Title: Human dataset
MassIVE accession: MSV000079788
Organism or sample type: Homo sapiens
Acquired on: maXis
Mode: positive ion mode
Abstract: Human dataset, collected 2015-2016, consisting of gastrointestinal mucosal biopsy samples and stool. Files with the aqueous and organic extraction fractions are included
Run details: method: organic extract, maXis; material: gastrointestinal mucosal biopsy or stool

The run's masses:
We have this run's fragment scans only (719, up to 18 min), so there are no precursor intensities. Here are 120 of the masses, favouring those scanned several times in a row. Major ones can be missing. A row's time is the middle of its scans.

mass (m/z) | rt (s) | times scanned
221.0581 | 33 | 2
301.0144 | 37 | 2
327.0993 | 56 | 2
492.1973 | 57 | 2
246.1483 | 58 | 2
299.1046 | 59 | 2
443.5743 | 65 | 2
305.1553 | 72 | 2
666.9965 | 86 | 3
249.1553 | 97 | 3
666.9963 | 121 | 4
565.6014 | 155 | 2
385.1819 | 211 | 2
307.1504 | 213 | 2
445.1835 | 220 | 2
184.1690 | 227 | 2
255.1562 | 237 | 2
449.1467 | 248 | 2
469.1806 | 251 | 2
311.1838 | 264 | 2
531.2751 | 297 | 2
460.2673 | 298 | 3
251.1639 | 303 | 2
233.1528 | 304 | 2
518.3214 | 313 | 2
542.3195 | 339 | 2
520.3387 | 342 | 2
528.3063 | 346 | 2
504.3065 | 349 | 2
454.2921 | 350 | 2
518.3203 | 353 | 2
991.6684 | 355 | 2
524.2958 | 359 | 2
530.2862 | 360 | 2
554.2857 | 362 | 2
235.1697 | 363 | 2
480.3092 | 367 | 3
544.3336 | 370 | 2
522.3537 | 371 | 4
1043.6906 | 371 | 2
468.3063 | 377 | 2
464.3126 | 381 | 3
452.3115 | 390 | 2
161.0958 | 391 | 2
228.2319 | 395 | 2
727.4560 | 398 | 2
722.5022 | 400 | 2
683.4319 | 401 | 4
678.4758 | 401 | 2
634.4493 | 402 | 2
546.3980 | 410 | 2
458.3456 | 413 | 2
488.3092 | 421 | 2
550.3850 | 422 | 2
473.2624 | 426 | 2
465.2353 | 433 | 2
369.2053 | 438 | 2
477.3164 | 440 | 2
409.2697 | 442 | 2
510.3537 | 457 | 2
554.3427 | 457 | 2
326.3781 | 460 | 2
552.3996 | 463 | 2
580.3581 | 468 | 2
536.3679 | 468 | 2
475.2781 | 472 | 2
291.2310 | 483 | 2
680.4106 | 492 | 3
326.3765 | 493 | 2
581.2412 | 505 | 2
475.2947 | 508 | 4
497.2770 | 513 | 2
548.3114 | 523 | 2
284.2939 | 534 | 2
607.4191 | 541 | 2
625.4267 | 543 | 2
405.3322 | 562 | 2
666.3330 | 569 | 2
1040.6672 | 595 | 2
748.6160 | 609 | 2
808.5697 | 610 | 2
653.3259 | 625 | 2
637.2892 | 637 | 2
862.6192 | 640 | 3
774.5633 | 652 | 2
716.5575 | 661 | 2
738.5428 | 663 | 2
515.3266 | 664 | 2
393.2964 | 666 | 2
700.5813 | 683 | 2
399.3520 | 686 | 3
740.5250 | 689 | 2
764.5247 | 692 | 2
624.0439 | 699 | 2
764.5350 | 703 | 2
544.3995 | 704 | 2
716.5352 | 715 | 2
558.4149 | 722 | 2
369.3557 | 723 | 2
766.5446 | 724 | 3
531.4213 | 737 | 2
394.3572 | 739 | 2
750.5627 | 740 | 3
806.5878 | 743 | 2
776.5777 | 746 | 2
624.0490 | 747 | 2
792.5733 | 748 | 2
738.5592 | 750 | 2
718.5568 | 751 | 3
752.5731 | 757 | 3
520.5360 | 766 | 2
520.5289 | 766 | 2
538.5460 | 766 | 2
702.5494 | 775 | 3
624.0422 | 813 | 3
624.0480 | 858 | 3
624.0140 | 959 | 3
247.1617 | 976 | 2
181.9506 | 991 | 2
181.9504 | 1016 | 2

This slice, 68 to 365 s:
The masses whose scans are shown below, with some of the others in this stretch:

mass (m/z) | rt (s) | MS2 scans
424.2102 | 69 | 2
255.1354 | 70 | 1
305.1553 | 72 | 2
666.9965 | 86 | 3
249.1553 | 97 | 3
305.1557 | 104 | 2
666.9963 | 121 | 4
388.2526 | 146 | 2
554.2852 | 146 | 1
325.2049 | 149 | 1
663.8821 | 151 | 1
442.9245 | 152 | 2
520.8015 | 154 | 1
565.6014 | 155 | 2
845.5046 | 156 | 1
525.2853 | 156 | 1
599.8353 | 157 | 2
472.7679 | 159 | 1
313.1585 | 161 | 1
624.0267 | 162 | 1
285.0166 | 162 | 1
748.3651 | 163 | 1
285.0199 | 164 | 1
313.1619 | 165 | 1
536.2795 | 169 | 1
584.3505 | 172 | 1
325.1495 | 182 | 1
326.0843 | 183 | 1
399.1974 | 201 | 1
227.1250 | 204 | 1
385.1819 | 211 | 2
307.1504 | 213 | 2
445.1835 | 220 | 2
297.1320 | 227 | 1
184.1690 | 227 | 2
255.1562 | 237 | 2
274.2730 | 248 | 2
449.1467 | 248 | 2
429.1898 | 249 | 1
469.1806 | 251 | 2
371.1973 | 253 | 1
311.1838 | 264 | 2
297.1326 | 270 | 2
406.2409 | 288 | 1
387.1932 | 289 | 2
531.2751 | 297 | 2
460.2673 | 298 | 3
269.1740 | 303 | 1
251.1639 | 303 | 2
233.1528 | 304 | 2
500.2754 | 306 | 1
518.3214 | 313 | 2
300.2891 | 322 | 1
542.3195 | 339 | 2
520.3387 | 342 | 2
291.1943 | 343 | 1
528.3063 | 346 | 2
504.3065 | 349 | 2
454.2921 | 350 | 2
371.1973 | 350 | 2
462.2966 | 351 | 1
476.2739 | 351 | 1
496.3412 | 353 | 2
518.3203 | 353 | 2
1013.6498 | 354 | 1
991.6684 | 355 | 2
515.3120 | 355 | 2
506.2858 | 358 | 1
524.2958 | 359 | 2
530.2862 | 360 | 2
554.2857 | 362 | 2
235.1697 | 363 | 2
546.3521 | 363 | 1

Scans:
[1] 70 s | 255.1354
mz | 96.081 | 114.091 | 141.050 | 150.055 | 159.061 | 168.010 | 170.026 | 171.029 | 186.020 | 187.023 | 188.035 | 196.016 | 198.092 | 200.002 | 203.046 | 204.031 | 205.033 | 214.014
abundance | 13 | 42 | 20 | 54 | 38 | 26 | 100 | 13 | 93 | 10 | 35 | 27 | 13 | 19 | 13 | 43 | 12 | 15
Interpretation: Reads as calcium adduct ion (CaC9H24N2O2Na+). Estimated probability 0.59.

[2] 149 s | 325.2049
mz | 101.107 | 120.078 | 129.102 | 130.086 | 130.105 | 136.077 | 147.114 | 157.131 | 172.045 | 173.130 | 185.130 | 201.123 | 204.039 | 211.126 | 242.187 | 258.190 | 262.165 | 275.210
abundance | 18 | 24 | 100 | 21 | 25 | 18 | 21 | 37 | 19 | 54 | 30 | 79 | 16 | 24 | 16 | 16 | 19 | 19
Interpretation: By mass alone: 101.107 C5H13N2+. No confident formula. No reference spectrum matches.

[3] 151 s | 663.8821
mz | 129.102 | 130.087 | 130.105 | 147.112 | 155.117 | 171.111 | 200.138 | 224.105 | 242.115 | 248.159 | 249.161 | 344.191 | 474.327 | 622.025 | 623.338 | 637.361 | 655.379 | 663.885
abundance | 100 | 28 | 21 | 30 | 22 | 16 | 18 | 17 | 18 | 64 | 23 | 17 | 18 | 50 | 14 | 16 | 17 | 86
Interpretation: By mass alone: 130.087 C6H12NO2+. No confident formula. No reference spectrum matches.

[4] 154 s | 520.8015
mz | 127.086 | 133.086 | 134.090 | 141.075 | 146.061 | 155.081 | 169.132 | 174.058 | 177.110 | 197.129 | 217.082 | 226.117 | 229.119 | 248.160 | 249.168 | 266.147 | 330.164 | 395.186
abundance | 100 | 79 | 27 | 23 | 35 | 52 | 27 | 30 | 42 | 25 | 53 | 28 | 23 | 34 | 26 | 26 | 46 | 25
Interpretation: By mass alone: 141.075 C5H9N4O+. No confident formula. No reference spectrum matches.

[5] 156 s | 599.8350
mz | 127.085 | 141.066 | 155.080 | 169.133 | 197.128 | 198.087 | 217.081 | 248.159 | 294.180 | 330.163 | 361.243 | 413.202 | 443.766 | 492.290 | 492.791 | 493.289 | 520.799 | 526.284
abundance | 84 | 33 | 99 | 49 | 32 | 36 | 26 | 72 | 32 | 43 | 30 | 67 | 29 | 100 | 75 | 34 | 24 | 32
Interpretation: No confident formula. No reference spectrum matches.

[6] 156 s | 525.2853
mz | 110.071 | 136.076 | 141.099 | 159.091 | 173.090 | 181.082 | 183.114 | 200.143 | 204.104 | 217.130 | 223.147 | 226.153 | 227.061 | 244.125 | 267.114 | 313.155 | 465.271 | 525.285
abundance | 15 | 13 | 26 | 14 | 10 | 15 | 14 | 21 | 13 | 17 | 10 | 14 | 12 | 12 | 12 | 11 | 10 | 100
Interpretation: Ion formula probably C22H46NaO12+. Another ion of the same compound would help confirm this.

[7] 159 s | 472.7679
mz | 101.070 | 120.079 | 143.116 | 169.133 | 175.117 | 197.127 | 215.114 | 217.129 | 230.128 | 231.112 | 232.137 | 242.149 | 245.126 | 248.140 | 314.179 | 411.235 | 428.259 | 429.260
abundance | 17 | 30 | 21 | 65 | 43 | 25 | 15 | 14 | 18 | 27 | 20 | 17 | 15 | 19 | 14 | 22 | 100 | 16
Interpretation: By mass alone: 101.070 C4H9N2O+. No confident formula. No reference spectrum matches.

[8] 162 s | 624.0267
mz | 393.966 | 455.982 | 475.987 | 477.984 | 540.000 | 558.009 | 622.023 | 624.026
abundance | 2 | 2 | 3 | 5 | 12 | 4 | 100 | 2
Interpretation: Likely inorganic or metal-containing ion. This scan alone may not settle the call. Estimated probability 0.62.

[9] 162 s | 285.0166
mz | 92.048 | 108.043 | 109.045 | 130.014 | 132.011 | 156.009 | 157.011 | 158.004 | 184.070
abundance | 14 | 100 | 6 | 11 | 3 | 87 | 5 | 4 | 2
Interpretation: C10H10ClN4O2S+; most likely C10H9ClN4O2S as [M+H]+. No structure assigned. Estimated probability 1.00. Likely class: Benzene and substituted derivatives.

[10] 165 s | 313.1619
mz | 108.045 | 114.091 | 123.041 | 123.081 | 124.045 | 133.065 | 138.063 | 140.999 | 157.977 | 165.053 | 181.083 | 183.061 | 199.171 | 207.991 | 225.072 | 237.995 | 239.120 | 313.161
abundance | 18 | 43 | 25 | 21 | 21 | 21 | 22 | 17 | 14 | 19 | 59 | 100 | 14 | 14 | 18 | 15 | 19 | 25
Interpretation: By mass alone: 123.081 C8H11O+. No confident formula. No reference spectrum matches.

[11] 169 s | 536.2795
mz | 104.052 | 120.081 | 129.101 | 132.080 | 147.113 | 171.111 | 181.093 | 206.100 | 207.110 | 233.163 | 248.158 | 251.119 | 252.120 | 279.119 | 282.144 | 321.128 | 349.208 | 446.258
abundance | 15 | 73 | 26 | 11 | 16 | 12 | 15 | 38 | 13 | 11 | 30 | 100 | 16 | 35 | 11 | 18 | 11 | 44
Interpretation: By mass alone: 120.081 C8H10N+. Often a marker: 120.081 (phenylalanine immonium); isomers are possible. No confident formula. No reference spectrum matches.

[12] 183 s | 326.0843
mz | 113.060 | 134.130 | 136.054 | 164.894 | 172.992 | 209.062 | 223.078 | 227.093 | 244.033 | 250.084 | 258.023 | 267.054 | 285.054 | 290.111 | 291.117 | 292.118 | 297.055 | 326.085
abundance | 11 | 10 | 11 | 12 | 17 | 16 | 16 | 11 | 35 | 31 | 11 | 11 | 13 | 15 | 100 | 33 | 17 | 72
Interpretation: [M+H]+ of C18H13ClFN3; best candidate, uncertain: Midazolam, Cc1ncc2n1-c1ccc(Cl)cc1C(c1ccccc1F)=NC2. Estimated probability 0.56. Likely class: Benzodiazepines.
Candidates for C18H13ClFN3 [M+H]+, with the chance of each: Midazolam, Cc1ncc2n1-c1ccc(Cl)cc1C(c1ccccc1F)=NC2, p=0.56 | none of these, p=0.44
Peaks: 136.054: C8H7FN+ | 244.033: C14H8ClFN+ | 258.023: C13H6ClFN3+ | 297.055: C17H11ClFN2+ | 326.085: C18H14ClFN3+ (precursor)

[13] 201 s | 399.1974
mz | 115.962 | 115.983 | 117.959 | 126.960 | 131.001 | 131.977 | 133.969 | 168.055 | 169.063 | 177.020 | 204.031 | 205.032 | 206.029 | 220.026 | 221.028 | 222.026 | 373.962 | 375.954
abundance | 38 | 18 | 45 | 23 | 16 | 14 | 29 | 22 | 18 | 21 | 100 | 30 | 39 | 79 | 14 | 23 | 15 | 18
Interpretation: No confident formula. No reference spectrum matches.

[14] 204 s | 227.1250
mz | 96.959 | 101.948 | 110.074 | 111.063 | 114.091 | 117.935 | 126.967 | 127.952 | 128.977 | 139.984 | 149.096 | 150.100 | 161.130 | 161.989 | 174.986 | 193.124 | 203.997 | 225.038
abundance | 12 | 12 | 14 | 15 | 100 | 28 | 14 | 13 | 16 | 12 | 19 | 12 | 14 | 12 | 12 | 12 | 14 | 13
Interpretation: No confident formula. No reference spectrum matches.

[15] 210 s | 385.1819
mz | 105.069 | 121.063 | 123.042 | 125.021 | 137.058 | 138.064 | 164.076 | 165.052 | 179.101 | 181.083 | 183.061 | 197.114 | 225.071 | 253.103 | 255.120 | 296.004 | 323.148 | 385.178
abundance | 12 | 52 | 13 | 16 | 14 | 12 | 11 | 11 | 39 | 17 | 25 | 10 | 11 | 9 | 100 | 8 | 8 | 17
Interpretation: Tentatively Artesunate, CC1CCC2C(C)C(OC(=O)CCC(=O)O)OC3OC4(C)CCC1C32OO4 or a related isomer (C19H28O8, [M+H]+). Much of the strong signal is not assigned to this ion.

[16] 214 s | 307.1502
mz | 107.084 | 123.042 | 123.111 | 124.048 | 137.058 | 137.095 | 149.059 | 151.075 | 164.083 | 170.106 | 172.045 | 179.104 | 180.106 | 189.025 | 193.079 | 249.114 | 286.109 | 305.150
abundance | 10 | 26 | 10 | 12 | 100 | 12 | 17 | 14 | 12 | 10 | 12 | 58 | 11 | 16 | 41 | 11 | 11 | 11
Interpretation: Ion formula probably C15H24NaO5+. This scan alone may not settle the call. Estimated probability 0.68.
Peaks: 123.042: C5H8NaO2+ | 137.095: C9H13O+ | 149.059: C9H9O2+ | 151.075: C9H11O2+

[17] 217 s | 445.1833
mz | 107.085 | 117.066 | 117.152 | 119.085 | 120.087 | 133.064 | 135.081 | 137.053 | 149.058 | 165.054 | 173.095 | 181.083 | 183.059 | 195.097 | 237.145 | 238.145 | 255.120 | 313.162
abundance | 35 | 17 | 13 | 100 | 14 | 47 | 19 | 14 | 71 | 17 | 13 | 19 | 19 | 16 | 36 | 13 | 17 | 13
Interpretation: Ion formula probably C24H29O8+. This scan alone may not settle the call. Estimated probability 0.72.
Peaks: 107.085: C8H11+ | 119.085: C9H11+ | 133.064: C9H9O+ | 135.081: C9H11O+ | 149.058: C9H9O2+ | 165.054: C9H9O3+ | 173.095: C12H13O+ | 255.120: C13H19O5+ | 313.162: C16H25O6+

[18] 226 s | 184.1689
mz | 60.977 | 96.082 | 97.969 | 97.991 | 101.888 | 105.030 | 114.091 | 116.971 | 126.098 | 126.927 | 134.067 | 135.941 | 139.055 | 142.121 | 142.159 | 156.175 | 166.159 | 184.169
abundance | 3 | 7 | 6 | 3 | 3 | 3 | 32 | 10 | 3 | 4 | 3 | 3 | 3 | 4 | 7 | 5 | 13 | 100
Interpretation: Composition C11H22NO+; not identified further. Estimated probability 0.92.
Peaks: 114.091: C6H12NO+ | 142.121: C8H16NO+ | 142.159: C9H20N+ | 156.175: C10H22N+ | 166.159: C11H20N+ | 184.169: C11H22NO+ (precursor)

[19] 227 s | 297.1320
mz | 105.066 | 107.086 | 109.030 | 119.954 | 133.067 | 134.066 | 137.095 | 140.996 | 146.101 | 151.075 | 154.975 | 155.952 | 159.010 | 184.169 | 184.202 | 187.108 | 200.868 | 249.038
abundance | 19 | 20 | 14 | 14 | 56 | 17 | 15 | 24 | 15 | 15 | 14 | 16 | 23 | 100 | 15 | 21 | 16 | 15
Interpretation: Mass differences fit C6H10O4 to 151.075. By mass alone: 107.086 C8H11+. No confident formula. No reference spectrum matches.

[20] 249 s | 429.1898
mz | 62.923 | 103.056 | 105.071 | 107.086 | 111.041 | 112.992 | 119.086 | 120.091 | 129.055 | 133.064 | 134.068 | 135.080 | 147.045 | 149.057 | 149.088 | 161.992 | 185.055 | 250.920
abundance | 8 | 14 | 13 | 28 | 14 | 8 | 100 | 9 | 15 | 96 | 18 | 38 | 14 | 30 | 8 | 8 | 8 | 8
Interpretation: Composition C24H29O7+; not identified further. Estimated probability 0.93.
Peaks: 107.086: C8H11+ | 119.086: C9H11+ | 129.055: C6H9O3+ | 133.064: C9H9O+ | 135.080: C9H11O+ | 147.045: C9H7O2+

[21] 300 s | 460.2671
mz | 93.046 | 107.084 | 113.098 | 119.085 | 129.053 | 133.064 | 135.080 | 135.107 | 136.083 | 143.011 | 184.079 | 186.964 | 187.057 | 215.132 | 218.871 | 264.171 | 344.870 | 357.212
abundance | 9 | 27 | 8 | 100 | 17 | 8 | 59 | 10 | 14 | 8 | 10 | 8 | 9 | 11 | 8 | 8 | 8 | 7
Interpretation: Composition C26H38NO6+; not identified further. Estimated probability 0.98.
Peaks: 107.084: C8H11+ | 119.085: C9H11+ | 129.053: C6H9O3+ | 133.064: C9H9O+ | 135.080: C9H11O+ | 184.079: C5H14NO6+

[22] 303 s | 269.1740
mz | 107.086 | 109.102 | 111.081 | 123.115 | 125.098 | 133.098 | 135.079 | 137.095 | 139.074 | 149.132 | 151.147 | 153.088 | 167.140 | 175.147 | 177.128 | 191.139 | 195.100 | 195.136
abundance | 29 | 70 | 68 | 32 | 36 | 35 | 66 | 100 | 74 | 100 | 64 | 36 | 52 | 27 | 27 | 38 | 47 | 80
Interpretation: Composition C15H25O4+; not identified further. Estimated probability 1.00.
Peaks: 107.086: C8H11+ | 109.102: C8H13+ | 111.081: C7H11O+ | 123.115: C9H15+ | 135.079: C9H11O+ | 137.095: C9H13O+ | 139.074: C8H11O2+ | 149.132: C11H17+ | 151.147: C11H19+ | 175.147: C13H19+ | 177.128: C12H17O+ | 195.100: C11H15O3+ | 195.136: C12H19O2+

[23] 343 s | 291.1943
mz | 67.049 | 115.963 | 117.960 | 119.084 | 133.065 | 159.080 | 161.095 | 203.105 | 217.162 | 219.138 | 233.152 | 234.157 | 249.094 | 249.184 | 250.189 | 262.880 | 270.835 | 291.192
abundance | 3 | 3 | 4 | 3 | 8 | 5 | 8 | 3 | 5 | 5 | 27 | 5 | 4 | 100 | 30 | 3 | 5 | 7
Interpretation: Composition C18H27O3+; not identified further. Estimated probability 1.00.
Candidates, with the chance of each: COC(=O)CC(O)c1cc(C(C)(C)C)c(O)c(C(C)(C)C)c1 as [M+H-H2O]+, p=0.08 | 1-(3,5-ditert-butyl-4-hydroxyphenyl)butane-1,3-dione, CC(=O)CC(=O)c1cc(C(C)(C)C)c(O)c(C(C)(C)C)c1 as [M+H]+, p=0.05 | none of these, p=0.87
Peaks: 133.065: C9H9O+ | 159.080: C11H11O+ | 161.095: C11H13O+ | 219.138: C14H19O2+ | 233.152: C15H21O2+ | 249.184: C16H25O2+ | 291.192: C18H27O3+ (precursor)

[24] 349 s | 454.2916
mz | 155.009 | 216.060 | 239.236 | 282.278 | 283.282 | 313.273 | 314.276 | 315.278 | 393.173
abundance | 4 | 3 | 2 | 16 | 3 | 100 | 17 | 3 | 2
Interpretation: Level 3: LPE 16:0 | C21H44NO7P | [M+H]+. The spectrum gives chain length, not branching or attachment site.
Peaks: 282.278: C18H36NO+ | 313.273: C19H37O3+

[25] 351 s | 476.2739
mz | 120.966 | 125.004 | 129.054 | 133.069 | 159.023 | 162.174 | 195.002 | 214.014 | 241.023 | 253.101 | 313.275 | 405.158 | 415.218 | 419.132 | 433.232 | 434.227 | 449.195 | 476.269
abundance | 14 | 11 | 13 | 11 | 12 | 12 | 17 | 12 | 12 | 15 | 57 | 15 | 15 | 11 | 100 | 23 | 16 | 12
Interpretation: Appears at about the same time as scan 24, and the two masses fit one molecule, C21H44NO7P, as [M+H]+ there and [M+Na]+ here. Tentatively the lipid LPE 16:0 (C21H44NO7P, [M+Na]+). Estimated probability 0.64.
Peaks: 129.054: C6H9O3+ | 195.002: C3H9NaO6P+ | 313.275: C19H37O3+ | 415.218: C19H37NaO6P+ | 433.232: C19H39NaO7P+ | 434.227: C18H38NNaO7P+ | 476.269: C21H44NNaO7P+ (precursor)

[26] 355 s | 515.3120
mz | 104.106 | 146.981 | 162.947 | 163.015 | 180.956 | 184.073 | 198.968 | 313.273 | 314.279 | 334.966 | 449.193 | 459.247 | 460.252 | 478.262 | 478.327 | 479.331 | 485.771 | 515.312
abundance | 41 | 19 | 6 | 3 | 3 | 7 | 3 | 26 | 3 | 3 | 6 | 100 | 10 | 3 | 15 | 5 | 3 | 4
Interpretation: Mass differences fit C4H8 to 459.247. By mass alone: 104.106 C5H14NO+. Often a marker: 104.106 (choline); isomers are possible. No confident formula. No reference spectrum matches.

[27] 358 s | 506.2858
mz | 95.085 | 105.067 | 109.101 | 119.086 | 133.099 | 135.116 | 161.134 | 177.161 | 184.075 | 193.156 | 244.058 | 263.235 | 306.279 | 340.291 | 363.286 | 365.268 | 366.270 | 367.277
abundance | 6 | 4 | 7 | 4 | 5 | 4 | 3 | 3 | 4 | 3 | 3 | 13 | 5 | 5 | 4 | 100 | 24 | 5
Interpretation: Composition C24H45NO8P+; not identified further. Estimated probability 0.98. Likely class: Glycerophospholipids.
Peaks: 95.085: C7H11+ | 109.101: C8H13+ | 135.116: C10H15+ | 263.235: C18H31O+ | 306.279: C20H36NO+ | 365.268: C22H37O4+

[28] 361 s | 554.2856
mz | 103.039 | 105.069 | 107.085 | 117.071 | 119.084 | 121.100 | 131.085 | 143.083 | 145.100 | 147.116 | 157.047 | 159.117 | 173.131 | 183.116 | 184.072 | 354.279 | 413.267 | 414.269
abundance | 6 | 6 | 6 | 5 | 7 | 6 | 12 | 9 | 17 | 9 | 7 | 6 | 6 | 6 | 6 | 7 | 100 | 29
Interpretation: Ion C28H45NO8P+; neutral C28H44NO8P, RDBE 8; structure open.
Peaks: 103.039: C4H7O3+ | 105.069: C8H9+ | 107.085: C8H11+ | 119.084: C9H11+ | 121.100: C9H13+ | 131.085: C10H11+ | 145.100: C11H13+ | 147.116: C11H15+ | 159.117: C12H15+ | 173.131: C13H17+ | 184.072: C5H15NO4P+ | 413.267: C26H37O4+

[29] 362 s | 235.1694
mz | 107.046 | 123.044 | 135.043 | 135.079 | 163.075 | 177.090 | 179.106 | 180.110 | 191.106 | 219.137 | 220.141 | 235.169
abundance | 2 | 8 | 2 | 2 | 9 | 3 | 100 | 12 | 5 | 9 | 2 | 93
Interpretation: [M+H]+ of C15H22O2, probably 3,5-Ditert-butyl-4-hydroxybenzaldehyde, CC(C)(C)c1cc(C=O)cc(C(C)(C)C)c1O. Estimated probability 0.89.
Candidates for C15H22O2 [M+H]+, with the chance of each: 3,5-Ditert-butyl-4-hydroxybenzaldehyde, CC(C)(C)c1cc(C=O)cc(C(C)(C)C)c1O, p=0.89 | 3,5-Di-tert-butylsalicylaldehyde, CC(C)(C)c1cc(C=O)c(O)c(C(C)(C)C)c1, p=0.05 | none of these, p=0.06
Peaks: 123.044: C7H7O2+ | 163.075: C10H11O2+ | 179.106: C11H15O2+ | 191.106: C12H15O2+ | 219.137: C14H19O2+ | 235.169: C15H23O2+ (precursor)

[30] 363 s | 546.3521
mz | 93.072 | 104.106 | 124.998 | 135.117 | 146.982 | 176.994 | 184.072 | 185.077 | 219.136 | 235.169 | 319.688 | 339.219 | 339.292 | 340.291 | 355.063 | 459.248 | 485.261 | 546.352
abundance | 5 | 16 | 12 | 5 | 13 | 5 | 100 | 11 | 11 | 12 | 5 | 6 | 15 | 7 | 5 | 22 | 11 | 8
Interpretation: C28H53NO7P+; most likely C28H52NO7P as [M+H]+. No structure assigned. Estimated probability 0.77. Likely class: Glycerophospholipids.
Peaks: 104.106: C5H14NO+ | 135.117: C10H15+ | 176.994: C5H6O5P+ | 184.072: C5H15NO4P+ | 219.136: C14H19O2+ | 235.169: C15H23O2+ | 459.248: C23H40O7P+ | 546.352: C28H53NO7P+ (precursor)

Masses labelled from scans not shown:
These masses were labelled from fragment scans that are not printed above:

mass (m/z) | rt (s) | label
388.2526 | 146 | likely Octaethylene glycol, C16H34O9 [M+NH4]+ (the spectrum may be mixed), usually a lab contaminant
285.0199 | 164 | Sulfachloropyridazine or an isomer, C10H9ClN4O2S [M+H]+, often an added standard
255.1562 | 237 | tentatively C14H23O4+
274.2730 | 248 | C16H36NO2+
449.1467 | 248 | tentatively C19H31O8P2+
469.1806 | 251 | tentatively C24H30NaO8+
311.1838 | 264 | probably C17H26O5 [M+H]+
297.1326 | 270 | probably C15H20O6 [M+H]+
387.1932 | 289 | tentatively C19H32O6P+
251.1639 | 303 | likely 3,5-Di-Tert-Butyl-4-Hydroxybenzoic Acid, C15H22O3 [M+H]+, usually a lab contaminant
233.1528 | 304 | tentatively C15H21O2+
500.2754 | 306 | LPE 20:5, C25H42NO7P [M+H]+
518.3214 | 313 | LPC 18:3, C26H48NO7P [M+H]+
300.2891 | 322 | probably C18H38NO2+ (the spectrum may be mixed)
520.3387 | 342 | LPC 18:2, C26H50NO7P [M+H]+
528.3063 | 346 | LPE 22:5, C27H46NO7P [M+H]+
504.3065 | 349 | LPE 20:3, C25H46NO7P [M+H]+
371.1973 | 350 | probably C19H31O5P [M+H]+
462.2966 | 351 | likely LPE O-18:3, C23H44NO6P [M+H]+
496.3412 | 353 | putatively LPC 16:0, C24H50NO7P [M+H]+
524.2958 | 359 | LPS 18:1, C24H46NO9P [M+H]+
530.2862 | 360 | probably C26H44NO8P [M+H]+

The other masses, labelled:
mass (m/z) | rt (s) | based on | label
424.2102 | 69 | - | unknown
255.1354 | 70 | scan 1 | probably a calcium adduct ion
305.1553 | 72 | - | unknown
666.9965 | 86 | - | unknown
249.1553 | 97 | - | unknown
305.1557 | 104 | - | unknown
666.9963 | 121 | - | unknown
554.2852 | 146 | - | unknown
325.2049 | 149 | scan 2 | unknown
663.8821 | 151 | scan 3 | unknown
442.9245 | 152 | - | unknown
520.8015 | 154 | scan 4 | unknown
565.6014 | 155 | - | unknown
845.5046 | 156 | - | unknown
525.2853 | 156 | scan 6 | tentatively C22H46NaO12+
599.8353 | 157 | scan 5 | unknown
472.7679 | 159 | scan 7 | unknown
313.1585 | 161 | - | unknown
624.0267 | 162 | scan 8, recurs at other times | probably an inorganic or metal-containing ion (perhaps background, or a peak's tail)
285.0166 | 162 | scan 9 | probably C10H9ClN4O2S [M+H]+
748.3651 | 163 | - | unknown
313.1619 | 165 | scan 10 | unknown
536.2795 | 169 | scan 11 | unknown
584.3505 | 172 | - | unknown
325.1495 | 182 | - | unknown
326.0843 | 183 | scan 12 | tentatively Midazolam, C18H13ClFN3 [M+H]+
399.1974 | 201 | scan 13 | unknown
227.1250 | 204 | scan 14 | unknown
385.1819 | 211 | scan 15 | tentatively Artesunate or an isomer, C19H28O8 [M+H]+ (the spectrum may be mixed)
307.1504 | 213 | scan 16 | tentatively C15H24NaO5+
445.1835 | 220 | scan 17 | tentatively C24H29O8+
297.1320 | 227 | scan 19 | unknown
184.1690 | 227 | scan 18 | C11H22NO+
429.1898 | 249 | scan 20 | C24H29O7+
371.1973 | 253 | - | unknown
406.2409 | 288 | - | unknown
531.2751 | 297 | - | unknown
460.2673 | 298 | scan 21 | C26H38NO6+
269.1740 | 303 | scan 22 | C15H25O4+
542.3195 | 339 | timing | probably [M+Na]+ of the molecule that gives 520.3387 (LPC 18:2)
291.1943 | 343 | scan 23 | C18H27O3+
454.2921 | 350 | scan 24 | LPE 16:0, C21H44NO7P [M+H]+
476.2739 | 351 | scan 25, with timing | probably [M+Na]+ of the molecule that gives 454.2921 (LPE 16:0)
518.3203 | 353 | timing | probably [M+Na]+ of the molecule that gives 496.3412 (putatively LPC 16:0)
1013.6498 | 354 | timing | probably [2M+Na]+ of the molecule that gives 496.3412 (putatively LPC 16:0)
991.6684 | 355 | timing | probably [2M+H]+ of the molecule that gives 496.3412 (putatively LPC 16:0)
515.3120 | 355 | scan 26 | unknown
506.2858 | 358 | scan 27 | C24H45NO8P+
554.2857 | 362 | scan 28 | C28H45NO8P+
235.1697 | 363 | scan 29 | likely 3,5-Ditert-butyl-4-hydroxybenzaldehyde, C15H22O2 [M+H]+, usually a lab contaminant
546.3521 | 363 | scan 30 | probably C28H52NO7P [M+H]+

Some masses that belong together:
- At 342 s, 2 masses probably come from one molecule, LPC 18:2 (C26H50NO7P): 520.3387 [M+H]+ and 542.3195 [M+Na]+.
- At 350 s, 2 masses probably come from one molecule, LPE 16:0 (C21H44NO7P): 454.2921 [M+H]+ and 476.2739 [M+Na]+.
- At 353 s, 4 masses probably come from one molecule, putatively LPC 16:0 (C24H50NO7P): 496.3412 [M+H]+, 518.3203 [M+Na]+, 991.6684 [2M+H]+ and 1013.6498 [2M+Na]+.